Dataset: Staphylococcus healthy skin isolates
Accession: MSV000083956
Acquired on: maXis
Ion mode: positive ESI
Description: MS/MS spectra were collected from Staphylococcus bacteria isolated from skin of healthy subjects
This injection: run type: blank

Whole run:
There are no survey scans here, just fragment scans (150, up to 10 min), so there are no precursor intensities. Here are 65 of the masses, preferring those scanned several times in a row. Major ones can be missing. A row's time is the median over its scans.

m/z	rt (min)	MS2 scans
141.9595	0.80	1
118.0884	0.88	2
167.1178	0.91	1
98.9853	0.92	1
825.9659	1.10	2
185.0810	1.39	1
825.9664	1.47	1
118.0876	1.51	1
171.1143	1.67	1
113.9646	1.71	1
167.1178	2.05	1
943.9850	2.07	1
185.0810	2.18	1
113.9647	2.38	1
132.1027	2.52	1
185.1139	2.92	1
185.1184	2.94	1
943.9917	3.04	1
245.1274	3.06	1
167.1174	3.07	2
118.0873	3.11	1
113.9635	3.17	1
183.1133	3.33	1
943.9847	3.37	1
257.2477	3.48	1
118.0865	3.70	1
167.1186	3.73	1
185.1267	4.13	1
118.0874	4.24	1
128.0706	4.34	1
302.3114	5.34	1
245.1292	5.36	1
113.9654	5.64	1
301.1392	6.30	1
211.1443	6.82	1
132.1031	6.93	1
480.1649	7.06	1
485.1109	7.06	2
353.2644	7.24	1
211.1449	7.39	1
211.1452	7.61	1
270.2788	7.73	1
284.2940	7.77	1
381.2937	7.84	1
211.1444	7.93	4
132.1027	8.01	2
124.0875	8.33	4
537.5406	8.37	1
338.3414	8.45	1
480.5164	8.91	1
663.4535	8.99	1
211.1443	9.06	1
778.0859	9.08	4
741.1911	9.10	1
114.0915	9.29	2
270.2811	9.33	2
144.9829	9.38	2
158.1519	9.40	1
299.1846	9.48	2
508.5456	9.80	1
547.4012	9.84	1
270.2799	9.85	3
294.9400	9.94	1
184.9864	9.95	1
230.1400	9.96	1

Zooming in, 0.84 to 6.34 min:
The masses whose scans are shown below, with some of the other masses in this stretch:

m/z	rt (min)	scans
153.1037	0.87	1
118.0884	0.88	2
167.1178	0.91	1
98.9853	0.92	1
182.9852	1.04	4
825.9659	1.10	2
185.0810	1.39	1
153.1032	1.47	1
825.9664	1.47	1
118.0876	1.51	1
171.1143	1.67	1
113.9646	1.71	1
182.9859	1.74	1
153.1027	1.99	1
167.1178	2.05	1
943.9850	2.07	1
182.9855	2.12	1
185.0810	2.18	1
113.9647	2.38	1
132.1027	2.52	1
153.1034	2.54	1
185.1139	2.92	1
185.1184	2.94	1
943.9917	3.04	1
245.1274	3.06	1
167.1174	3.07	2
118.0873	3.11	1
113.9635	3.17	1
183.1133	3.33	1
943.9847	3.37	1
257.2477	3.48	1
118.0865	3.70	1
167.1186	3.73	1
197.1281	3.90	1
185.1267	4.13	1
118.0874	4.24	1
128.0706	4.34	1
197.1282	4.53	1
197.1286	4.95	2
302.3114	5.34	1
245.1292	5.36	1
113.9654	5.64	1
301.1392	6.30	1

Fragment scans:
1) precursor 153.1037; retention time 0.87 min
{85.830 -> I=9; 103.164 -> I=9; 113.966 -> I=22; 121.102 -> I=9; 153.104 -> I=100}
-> Ion formula probably C8H13N2O+. This scan alone may not settle the call.

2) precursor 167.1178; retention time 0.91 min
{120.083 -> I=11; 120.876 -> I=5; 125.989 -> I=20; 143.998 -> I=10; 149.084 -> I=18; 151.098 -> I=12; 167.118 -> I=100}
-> Ion formula probably C9H15N2O+. This scan alone may not settle the call.

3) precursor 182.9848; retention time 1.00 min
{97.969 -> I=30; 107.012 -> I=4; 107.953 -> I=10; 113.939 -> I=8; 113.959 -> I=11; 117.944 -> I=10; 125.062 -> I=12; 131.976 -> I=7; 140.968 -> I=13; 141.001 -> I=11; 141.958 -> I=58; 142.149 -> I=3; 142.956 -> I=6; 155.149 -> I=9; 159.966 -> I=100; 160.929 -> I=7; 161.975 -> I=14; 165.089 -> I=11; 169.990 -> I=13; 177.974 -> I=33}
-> Reads as inorganic or metal-containing ion.

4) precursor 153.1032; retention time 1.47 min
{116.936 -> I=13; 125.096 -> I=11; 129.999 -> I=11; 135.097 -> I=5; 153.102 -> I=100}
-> Ion formula probably C8H13N2O+. This scan alone may not settle the call.

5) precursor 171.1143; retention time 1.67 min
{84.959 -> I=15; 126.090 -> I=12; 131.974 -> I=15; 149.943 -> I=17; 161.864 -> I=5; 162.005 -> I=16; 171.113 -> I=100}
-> Composition C8H15N2O2+; not identified further. This scan alone may not settle the call.

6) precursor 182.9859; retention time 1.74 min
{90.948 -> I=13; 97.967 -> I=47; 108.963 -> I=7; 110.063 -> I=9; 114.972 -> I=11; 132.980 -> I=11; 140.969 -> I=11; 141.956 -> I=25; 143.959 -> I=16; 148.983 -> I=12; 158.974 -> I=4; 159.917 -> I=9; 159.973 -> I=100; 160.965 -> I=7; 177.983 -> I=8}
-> Reads as inorganic or metal-containing ion.

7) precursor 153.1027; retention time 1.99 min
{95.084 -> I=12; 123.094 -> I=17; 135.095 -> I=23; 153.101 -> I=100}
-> Composition C8H13N2O+; not identified further. This scan alone may not settle the call.

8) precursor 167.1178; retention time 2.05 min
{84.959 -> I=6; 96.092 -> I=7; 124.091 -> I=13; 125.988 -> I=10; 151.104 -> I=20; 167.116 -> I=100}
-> Ion formula probably C9H15N2O+. This scan alone may not settle the call.

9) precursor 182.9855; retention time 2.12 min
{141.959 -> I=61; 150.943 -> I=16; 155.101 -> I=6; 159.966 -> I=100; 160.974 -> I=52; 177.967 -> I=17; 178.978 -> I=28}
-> Reads as inorganic or metal-containing ion.

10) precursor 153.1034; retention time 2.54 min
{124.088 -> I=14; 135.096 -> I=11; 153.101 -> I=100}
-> Ion formula probably C8H13N2O+. This scan alone may not settle the call.

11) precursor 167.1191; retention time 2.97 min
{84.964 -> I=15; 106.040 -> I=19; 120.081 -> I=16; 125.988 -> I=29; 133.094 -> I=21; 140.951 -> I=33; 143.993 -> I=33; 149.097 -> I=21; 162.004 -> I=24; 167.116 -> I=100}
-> Ion formula probably C9H15N2O+. This scan alone may not settle the call. Much of the strong signal is not assigned to this ion.

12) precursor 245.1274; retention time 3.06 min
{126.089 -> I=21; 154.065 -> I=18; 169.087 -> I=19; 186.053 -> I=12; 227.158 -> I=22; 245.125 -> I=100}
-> Ion formula probably C14H17N2O2+. This scan alone may not settle the call.
Assigned peaks:
m/z 154.065 C11H8N+ loss of C3H9NO2
m/z 186.053 C11H8NO2+ loss of C3H9N
m/z 245.125 C14H17N2O2+ (precursor)

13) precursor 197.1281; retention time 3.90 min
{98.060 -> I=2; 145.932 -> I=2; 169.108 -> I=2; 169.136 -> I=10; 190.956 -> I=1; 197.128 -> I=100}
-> Ion formula probably C10H17N2O2+.

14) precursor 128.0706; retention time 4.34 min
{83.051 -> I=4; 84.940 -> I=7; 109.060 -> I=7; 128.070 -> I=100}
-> Ion formula probably C6H10NO2+.

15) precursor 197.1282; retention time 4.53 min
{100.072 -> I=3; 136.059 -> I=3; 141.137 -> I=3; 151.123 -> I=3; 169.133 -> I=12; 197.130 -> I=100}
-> C10H17N2O2+; most likely C10H16N2O2 as [M+H]+. No structure assigned.
Assigned peaks:
m/z 141.137 C8H17N2+ loss of C2O2
m/z 151.123 C9H15N2+ loss of CH2O2
m/z 169.133 C9H17N2O+ loss of CO
m/z 197.130 C10H17N2O2+ (precursor)

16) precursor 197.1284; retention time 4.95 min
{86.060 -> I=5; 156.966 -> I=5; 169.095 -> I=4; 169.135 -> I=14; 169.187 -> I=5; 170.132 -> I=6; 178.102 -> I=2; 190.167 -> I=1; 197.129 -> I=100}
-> Ion formula probably C10H17N2O2+.
Assigned peaks:
m/z 86.060 C4H8NO+
m/z 169.095 C8H13N2O2+ loss of C2H4
m/z 169.135 C9H17N2O+ loss of CO
m/z 197.129 C10H17N2O2+ (precursor)

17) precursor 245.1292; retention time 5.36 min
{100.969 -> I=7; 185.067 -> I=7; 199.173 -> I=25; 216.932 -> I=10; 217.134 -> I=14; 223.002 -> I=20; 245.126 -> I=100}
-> Ion formula probably C14H17N2O2+. This scan alone may not settle the call.

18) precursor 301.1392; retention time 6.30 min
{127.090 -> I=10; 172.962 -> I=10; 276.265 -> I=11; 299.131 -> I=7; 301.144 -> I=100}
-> Ion formula probably C16H22NaO4+. This scan alone may not settle the call.

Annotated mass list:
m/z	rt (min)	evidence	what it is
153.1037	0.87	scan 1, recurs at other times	tentatively C8H13N2O+ (perhaps background, or a peak's tail)
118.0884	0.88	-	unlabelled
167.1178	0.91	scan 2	tentatively C9H15N2O+
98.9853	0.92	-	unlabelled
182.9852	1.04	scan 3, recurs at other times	probably an inorganic or metal-containing ion (perhaps background, or a peak's tail)
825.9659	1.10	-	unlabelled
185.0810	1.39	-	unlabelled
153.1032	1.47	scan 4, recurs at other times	tentatively C8H13N2O+ (perhaps background, or a peak's tail)
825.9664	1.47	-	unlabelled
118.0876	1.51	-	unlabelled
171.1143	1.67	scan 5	probably C8H15N2O2+
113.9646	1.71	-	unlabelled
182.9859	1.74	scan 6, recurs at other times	probably an inorganic or metal-containing ion (perhaps background, or a peak's tail)
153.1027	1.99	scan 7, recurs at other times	probably C8H13N2O+ (perhaps background, or a peak's tail)
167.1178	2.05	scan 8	tentatively C9H15N2O+
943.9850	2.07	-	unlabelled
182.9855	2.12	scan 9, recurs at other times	probably an inorganic or metal-containing ion (perhaps background, or a peak's tail)
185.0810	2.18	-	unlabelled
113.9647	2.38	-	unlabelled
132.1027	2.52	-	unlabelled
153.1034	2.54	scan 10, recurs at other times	tentatively C8H13N2O+ (perhaps background, or a peak's tail)
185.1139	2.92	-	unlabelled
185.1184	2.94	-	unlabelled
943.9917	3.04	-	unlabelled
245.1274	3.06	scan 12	tentatively C14H17N2O2+
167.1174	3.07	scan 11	tentatively C9H15N2O+ (the spectrum may be mixed)
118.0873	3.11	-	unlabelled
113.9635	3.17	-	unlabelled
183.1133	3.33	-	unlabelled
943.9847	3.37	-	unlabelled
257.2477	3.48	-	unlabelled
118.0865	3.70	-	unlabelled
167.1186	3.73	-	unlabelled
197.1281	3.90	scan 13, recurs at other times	tentatively C10H17N2O2+ (perhaps background, or a peak's tail)
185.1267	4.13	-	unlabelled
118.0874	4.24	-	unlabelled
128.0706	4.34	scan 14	tentatively C6H10NO2+
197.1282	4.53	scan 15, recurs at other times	probably C10H16N2O2 [M+H]+ (perhaps background, or a peak's tail)
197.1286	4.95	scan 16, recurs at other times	tentatively C10H17N2O2+ (perhaps background, or a peak's tail)
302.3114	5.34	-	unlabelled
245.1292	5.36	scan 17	tentatively C14H17N2O2+
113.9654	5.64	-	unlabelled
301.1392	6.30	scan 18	tentatively C16H22NaO4+